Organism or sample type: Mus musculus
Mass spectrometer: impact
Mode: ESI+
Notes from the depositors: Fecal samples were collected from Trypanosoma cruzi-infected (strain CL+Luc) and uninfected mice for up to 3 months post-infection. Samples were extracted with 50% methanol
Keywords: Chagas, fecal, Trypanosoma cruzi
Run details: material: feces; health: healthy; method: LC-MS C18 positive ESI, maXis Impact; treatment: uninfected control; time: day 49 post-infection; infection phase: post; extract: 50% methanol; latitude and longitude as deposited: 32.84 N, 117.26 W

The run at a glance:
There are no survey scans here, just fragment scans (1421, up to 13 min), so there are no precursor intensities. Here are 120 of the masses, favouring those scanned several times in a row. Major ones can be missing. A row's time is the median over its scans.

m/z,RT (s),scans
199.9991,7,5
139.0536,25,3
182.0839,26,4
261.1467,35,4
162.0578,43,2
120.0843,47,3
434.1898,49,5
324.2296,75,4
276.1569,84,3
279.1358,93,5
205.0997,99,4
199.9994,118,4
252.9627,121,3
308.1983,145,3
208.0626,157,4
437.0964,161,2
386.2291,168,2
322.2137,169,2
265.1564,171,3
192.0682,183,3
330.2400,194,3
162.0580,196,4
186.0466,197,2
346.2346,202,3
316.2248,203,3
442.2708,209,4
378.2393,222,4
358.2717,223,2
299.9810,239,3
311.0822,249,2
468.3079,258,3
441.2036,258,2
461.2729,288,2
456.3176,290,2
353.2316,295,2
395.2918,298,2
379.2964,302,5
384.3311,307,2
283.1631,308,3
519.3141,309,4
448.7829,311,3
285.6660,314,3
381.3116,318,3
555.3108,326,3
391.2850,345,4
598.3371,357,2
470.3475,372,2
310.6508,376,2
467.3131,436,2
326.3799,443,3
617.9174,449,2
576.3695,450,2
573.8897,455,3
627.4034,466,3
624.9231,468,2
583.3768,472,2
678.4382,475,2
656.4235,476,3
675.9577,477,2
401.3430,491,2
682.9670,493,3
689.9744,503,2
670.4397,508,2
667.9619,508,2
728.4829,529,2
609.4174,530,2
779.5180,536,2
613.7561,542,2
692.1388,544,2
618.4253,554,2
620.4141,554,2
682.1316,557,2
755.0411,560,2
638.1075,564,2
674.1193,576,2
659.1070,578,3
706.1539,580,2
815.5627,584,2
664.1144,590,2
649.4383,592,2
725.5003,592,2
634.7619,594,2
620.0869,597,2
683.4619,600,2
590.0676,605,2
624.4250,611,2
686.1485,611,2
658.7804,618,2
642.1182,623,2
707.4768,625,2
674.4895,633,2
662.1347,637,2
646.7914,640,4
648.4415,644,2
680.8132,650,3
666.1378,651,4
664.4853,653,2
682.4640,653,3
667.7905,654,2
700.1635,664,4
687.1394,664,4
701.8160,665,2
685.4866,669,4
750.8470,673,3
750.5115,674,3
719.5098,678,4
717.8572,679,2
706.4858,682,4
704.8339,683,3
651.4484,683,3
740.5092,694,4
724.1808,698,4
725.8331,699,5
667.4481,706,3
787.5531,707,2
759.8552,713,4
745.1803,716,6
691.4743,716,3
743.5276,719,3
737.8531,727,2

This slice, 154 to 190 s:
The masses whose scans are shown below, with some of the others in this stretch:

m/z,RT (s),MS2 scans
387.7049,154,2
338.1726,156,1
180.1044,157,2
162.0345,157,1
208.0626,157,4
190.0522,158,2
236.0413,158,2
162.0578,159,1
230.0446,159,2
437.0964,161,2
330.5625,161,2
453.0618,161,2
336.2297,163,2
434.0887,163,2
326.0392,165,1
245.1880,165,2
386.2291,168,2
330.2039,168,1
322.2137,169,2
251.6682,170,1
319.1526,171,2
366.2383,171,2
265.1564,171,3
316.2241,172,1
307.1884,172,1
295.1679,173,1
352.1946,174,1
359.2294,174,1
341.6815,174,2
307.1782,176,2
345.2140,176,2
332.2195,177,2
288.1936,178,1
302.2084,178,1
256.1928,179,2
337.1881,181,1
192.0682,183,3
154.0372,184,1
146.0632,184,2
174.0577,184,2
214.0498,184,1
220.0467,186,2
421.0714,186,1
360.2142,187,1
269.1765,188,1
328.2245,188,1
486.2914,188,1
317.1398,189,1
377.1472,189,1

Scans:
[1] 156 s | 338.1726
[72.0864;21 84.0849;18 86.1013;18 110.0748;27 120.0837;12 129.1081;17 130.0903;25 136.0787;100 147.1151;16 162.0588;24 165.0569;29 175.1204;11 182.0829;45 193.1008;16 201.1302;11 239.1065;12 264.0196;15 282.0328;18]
Composition C16H24N3O5+; not identified further. This scan alone may not settle the call. Some main peaks are unassigned, so the spectrum may be mixed.

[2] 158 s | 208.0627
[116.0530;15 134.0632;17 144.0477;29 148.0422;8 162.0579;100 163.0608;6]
Likely formula C7H13NO4S ([M+H]+, ion C7H14NO4S+).

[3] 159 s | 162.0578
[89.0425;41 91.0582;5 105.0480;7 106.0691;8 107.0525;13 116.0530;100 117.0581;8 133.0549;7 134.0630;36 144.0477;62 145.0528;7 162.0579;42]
Likely formula C6H11NO2S ([M+H]+, ion C6H12NO2S+). This scan alone may not settle the call. (p = 0.79).
Assigned peaks: 89.0425 C4H9S+ (C2H3NO2 lost); 91.0582 C4H11S+ (C2HNO2 lost); 106.0691 C4H12NS+ (C2O2 lost); 107.0525 C4H11OS+ (C2HNO lost); 116.0530 C5H10NS+ (CH2O2 lost); 144.0477 C6H10NOS+ (H2O lost); 162.0579 precursor

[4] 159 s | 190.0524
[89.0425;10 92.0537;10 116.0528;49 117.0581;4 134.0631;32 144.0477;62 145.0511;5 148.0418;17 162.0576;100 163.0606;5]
Elutes with scan 2, and the two masses fit one molecule, C7H13NO4S, as [M+H]+ there and [M+H-H2O]+ here. From this scan alone: Reads as metal adduct ion. (p = 0.68)

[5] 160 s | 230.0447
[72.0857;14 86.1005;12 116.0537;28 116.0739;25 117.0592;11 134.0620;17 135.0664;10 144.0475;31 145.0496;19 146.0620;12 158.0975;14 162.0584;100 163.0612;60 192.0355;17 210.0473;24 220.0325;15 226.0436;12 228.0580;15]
Elutes with scan 2, and the two masses fit one molecule, C7H13NO4S, as [M+H]+ there and [M+Na]+ here. The ion is then C7H13NNaO4S+.
Assigned peaks: 116.0537 C5H10NS+; 135.0664 C5H11O4+ (C2H2NNaS lost); 144.0475 C4H11NNaOS+ (C3H2O3 lost); 162.0584 C6H12NO2S+ (CHNaO2 lost); 192.0355 C6H10NO4S+ (CH3Na lost)

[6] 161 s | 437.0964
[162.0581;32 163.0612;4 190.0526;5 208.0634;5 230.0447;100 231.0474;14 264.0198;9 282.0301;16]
Appears at about the same time as scan 2, and the two masses fit one molecule, C7H13NO4S, as [M+H]+ there and [2M+Na]+ here. Without that clue: Tentative composition C20H18N2NaO8+. (p = 0.87).
Assigned peaks: 190.0526 C10H8NO3+; 208.0634 C10H10NO4+

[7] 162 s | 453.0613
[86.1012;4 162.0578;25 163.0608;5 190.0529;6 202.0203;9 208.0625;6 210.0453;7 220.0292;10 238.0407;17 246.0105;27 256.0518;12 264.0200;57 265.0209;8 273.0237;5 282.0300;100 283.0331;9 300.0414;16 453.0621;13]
Tentative formulas, best first: C18H17N2O10S+ 0.21. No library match.

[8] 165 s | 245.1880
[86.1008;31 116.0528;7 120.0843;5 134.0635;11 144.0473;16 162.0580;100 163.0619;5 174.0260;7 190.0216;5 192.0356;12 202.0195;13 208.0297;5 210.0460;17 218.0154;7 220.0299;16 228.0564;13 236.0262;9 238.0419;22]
Composition C12H25N2O3+; not identified further. This scan alone may not settle the call. Some main peaks are unassigned, so the spectrum may be mixed.

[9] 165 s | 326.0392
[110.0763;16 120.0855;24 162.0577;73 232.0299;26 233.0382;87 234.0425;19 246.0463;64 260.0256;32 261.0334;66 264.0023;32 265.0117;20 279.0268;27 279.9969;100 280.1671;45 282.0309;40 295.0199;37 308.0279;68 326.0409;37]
Likely Urothion, CSc1c(C(O)CO)sc2nc3nc(N)[nH]c(=O)c3nc12 (C11H11N5O3S2, [M+H]+). (p = 0.78).
Assigned peaks: 162.0577 C9H8NO2+; 232.0299 C9H6N5OS+ (C2H6O2S lost); 246.0463 C10H8N5OS+ (CH4O2S lost); 260.0256 C10H6N5O2S+; 264.0023 C9H6N5OS2+ (*c1sc2nc3nc(N)[nH]c(=O)c3nc2c1SC); 279.9969 C9H6N5O2S2+ (C2H6O lost); 308.0279 C11H10N5O2S2+ (H2O lost); 326.0409 precursor
Candidates for C11H11N5O3S2 [M+H]+, with the chance of each: Urothion, CSc1c(C(O)CO)sc2nc3nc(N)[nH]c(=O)c3nc12 (78%); none of these (22%)

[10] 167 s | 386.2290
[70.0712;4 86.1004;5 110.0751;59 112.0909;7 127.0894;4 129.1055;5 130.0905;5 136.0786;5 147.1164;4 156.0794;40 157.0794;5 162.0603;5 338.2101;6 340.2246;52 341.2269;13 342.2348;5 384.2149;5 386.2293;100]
Tentative composition C18H32N3O6+. This scan alone may not settle the call. (p = 0.72).
Assigned peaks: 338.2101 C17H28N3O4+ (CH4O2 lost); 340.2246 C17H30N3O4+ (CH2O2 lost); 386.2293 precursor

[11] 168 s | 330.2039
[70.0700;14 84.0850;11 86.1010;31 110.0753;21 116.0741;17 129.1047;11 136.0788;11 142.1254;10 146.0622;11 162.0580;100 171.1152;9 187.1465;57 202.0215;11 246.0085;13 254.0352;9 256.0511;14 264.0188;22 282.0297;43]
Tentative composition C15H28N3O5+. This scan alone may not settle the call. Some main peaks are unassigned, so the spectrum may be mixed.

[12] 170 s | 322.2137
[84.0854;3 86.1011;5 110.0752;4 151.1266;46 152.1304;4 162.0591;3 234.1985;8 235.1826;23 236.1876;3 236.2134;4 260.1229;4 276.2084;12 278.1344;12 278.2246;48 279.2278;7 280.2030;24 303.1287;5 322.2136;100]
Mass differences fit CO2 to 278.2246, CH2O2 to 276.2084. No formula scored well. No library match.

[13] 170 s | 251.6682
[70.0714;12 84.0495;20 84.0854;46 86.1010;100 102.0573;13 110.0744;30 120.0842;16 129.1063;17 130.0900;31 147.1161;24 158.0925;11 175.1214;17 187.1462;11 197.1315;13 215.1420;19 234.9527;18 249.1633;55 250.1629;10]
No formula scored well. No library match.

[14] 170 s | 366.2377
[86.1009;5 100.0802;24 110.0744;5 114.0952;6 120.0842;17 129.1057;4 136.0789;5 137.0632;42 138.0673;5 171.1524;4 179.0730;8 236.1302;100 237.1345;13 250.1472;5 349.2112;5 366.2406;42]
Likely formula C19H31N3O4 ([M+H]+, ion C19H32N3O4+). (p = 0.77).
Assigned peaks: 171.1524 C9H19N2O+; 179.0730 C10H11O3+; 236.1302 C13H18NO3+; 250.1472 C14H20NO3+; 366.2406 precursor

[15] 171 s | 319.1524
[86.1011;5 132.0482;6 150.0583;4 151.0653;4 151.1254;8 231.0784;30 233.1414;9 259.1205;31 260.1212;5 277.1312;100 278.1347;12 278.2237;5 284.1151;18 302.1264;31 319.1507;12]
Tentative composition C14H19N6O3+. This scan alone may not settle the call. (p = 0.75).
Assigned peaks: 151.1254 C9H15N2+; 231.0784 C12H11N2O3+ (C2H8N4 lost); 233.1414 C12H17N4O+ (C2H2N2O2 lost); 259.1205 C13H15N4O2+ (CH4N2O lost); 277.1312 C13H17N4O3+ (CH2N2 lost); 284.1151 C14H14N5O2+ (H2O + NH3 lost); 302.1264 C14H16N5O3+ (NH3 lost); 319.1507 precursor

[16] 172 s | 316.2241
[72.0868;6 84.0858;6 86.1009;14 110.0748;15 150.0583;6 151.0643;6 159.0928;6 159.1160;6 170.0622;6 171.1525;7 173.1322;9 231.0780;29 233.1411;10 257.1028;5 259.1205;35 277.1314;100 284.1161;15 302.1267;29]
Tentative composition C15H30N3O4+. This scan alone may not settle the call. Some main peaks are unassigned, so the spectrum may be mixed.

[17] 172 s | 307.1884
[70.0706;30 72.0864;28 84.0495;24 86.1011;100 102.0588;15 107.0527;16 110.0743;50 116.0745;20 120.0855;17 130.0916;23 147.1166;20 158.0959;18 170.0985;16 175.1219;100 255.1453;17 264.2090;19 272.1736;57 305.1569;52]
No formula scored well. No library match.

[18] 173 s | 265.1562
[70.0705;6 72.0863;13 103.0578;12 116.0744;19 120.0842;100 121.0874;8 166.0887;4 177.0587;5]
Likely formula C14H20N2O3 ([M+H]+, ion C14H21N2O3+). Some main peaks are unassigned, so the spectrum may be mixed.

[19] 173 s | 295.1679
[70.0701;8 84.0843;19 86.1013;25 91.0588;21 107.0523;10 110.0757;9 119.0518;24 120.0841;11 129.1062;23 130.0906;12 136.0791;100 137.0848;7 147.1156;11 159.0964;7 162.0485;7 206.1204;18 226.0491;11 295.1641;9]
Composition C15H23N2O4+; not identified further. Some main peaks are unassigned, so the spectrum may be mixed.

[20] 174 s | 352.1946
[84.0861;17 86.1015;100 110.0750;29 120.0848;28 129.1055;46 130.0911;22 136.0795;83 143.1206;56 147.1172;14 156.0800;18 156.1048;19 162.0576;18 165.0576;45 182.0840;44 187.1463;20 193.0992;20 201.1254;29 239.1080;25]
No formula scored well. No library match.

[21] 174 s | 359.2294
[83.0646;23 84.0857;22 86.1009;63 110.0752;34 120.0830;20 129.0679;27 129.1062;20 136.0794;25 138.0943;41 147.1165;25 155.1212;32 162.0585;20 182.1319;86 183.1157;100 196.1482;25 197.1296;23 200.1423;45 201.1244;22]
[M+H]+ of C16H30N4O5; a weak lead is Gln-Val-Leu, CC(C)CC(NC(=O)C(NC(=O)C(N)CCC(N)=O)C(C)C)C(=O)O or something close to it. (p = 0.51).
Assigned peaks: 120.0830 C8H10N+; 129.0679 C5H9N2O2+; 183.1157 C9H15N2O2+; 197.1296 C10H17N2O2+; 200.1423 C9H18N3O2+; 201.1244 C9H17N2O3+
Candidates for C16H30N4O5 [M+H]+, with the chance of each: Gln-Val-Leu, CC(C)CC(NC(=O)C(NC(=O)C(N)CCC(N)=O)C(C)C)C(=O)O (28%); Gln-Val-Ile, CCC(C)C(NC(=O)C(NC(=O)C(N)CCC(N)=O)C(C)C)C(=O)O (8%); none of these (64%)

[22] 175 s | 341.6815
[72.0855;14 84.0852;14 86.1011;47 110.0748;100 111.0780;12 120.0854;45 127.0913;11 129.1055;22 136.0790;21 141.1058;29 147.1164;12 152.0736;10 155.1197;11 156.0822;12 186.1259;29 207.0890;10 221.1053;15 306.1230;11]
No formula scored well. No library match.

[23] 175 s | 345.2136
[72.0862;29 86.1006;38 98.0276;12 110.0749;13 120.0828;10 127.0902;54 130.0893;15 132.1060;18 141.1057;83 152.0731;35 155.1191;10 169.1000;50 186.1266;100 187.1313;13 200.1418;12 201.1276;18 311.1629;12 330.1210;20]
Composition C15H29N4O5+; not identified further. This scan alone may not settle the call. Some main peaks are unassigned, so the spectrum may be mixed.

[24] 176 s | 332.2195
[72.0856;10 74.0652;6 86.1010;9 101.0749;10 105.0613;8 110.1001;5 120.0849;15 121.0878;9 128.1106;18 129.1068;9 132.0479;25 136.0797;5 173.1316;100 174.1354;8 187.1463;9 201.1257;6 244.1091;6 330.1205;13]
Tentative composition C15H30N3O5+. This scan alone may not settle the call. (p = 0.76).
Assigned peaks: 121.0878 C5H13O3+; 173.1316 C8H17N2O2+; 187.1463 C9H19N2O2+; 201.1257 C9H17N2O3+
Candidates for C15H29N3O5 [M+H]+, with the chance of each: Ser-Ile-Ile, CCC(C)C(NC(=O)C(NC(=O)C(N)CO)C(C)CC)C(=O)O (15%); Ser-Ile-Leu, CCC(C)C(NC(=O)C(N)CO)C(=O)NC(CC(C)C)C(=O)O (7%); Thr-Val-Leu, CC(C)CC(NC(=O)C(NC(=O)C(N)C(C)O)C(C)C)C(=O)O (5%); Ser-Leu-Ile, CCC(C)C(NC(=O)C(CC(C)C)NC(=O)C(N)CO)C(=O)O (4%); Ser-Leu-Leu, CC(C)CC(NC(=O)C(CC(C)C)NC(=O)C(N)CO)C(=O)O (3%); none of these (66%)

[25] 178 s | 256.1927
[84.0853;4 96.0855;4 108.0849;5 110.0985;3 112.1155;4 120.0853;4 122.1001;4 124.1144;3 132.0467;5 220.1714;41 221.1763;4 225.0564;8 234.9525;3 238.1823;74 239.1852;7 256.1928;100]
Likely formula C14H25NO3 ([M+H]+, ion C14H26NO3+). This scan alone may not settle the call. (p = 0.87).
Assigned peaks: 110.0985 C7H12N+; 124.1144 C8H14N+; 220.1714 C14H22NO+ (2 H2O lost); 238.1823 C14H24NO2+ (H2O lost); 256.1928 precursor

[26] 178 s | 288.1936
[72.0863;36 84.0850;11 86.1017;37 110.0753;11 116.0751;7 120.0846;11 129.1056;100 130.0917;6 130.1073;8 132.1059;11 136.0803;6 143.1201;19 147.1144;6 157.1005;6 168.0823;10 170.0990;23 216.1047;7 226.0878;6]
Likely formula C13H25N3O4 ([M+H]+, ion C13H26N3O4+). Some main peaks are unassigned, so the spectrum may be mixed.

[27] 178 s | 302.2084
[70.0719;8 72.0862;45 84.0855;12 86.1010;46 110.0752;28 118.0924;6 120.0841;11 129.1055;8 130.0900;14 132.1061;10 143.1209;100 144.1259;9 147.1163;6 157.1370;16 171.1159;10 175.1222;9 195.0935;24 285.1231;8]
Tentative composition C14H28N3O4+. Some main peaks are unassigned, so the spectrum may be mixed.

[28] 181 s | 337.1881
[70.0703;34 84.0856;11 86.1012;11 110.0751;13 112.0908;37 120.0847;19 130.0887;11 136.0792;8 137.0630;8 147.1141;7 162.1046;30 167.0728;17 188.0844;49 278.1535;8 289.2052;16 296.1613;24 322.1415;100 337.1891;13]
Composition C16H25N4O4+; not identified further. This scan alone may not settle the call.

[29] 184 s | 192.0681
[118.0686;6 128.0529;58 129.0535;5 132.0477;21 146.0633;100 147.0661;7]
Tentatively N-acetyl-dl-methionine, CSCCC(NC(C)=O)C(=O)O (C7H13NO3S, [M+H]+). (p = 0.52). Likely class: Carboxylic acids and derivatives.
Assigned peaks: 118.0686 C5H12NS+ (C2H2O3 lost); 128.0529 C6H10NS+ (CH2O2 + H2O lost); 132.0477 C5H10NOS+ (C2H4O2 lost); 146.0633 C6H12NOS+ (CH2O2 lost)
Candidates for C7H13NO3S [M+H]+, with the chance of each: N-acetyl-dl-methionine, CSCCC(NC(C)=O)C(=O)O (52%); CC(=O)CNC(CCS)C(=O)O (5%); none of these (43%)

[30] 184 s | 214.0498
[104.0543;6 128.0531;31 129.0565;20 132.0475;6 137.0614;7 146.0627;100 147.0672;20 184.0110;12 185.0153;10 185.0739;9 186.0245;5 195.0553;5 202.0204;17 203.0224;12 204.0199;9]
Comes out with scan 29, and the two masses fit one molecule, C7H13NO3S, as [M+H]+ there and [M+Na]+ here. That would make the ion C7H13NNaO3S+.

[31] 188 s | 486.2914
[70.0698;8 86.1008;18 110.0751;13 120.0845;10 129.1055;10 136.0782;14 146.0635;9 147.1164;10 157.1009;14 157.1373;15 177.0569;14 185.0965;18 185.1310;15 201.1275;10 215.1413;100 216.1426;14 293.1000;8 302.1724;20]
Likely formula C22H39N5O7 ([M+H]+, ion C22H40N5O7+). (p = 0.85). Likely class: Polypeptides.
Assigned peaks: 136.0782 C8H10NO+; 177.0569 C10H9O3+; 185.1310 C9H17N2O2+; 215.1413 C10H19N2O3+

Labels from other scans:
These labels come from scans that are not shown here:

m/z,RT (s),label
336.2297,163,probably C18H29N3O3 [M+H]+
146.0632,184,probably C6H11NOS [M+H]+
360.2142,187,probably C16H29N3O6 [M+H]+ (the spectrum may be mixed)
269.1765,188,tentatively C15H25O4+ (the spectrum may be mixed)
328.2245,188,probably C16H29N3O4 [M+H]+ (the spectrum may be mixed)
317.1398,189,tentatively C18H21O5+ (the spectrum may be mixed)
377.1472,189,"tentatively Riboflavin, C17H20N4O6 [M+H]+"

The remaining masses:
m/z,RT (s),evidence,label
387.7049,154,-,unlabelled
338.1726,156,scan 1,probably C16H24N3O5+ (the spectrum may be mixed)
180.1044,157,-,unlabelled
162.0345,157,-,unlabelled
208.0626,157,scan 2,probably C7H13NO4S [M+H]+
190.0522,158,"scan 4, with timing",probably [M+H-H2O]+ of the molecule that gives 208.0626 (C7H13NO4S)
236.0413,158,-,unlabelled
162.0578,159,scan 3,probably C6H11NO2S [M+H]+
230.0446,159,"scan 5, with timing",probably [M+Na]+ of the molecule that gives 208.0626 (C7H13NO4S)
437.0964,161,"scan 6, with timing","tentatively C20H18N2NaO8+, though it may just be [2M+Na]+ of the molecule that gives 208.0626 (C7H13NO4S)"
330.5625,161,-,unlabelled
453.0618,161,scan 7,unlabelled
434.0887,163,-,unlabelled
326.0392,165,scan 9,"likely Urothion, C11H11N5O3S2 [M+H]+"
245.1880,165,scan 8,probably C12H25N2O3+ (the spectrum may be mixed)
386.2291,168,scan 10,tentatively C18H32N3O6+
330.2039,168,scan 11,tentatively C15H28N3O5+ (the spectrum may be mixed)
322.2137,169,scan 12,unlabelled
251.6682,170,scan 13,unlabelled
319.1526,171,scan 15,tentatively C14H19N6O3+
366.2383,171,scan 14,probably C19H31N3O4 [M+H]+
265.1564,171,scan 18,probably C14H20N2O3 [M+H]+ (the spectrum may be mixed)
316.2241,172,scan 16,tentatively C15H30N3O4+ (the spectrum may be mixed)
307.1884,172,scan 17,unlabelled
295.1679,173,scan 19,probably C15H23N2O4+ (the spectrum may be mixed)
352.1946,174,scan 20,unlabelled
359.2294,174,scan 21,"tentatively Gln-Val-Leu or an isomer, C16H30N4O5 [M+H]+"
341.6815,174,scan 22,unlabelled
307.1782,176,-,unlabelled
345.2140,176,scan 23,probably C15H29N4O5+ (the spectrum may be mixed)
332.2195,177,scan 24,tentatively C15H30N3O5+
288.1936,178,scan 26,probably C13H25N3O4 [M+H]+ (the spectrum may be mixed)
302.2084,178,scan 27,tentatively C14H28N3O4+ (the spectrum may be mixed)
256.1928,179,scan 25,probably C14H25NO3 [M+H]+
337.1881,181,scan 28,probably C16H25N4O4+
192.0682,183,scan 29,"tentatively N-acetyl-dl-methionine, C7H13NO3S [M+H]+"
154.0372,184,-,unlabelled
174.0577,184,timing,probably [M+H-H2O]+ of the molecule that gives 192.0682 (tentatively N-acetyl-dl-methionine)
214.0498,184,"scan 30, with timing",probably [M+Na]+ of the molecule that gives 192.0682 (tentatively N-acetyl-dl-methionine)
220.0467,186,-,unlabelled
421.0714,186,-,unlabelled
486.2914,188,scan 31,probably C22H39N5O7 [M+H]+

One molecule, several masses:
- At 157 s, 3 masses probably come from one molecule, C7H13NO4S: 208.0626 [M+H]+, 230.0446 [M+Na]+ and 190.0522 [M+H-H2O]+.
- At 183 s, 3 masses probably come from one molecule, tentatively N-acetyl-dl-methionine (C7H13NO3S): 192.0682 [M+H]+, 214.0498 [M+Na]+ and 174.0577 [M+H-H2O]+.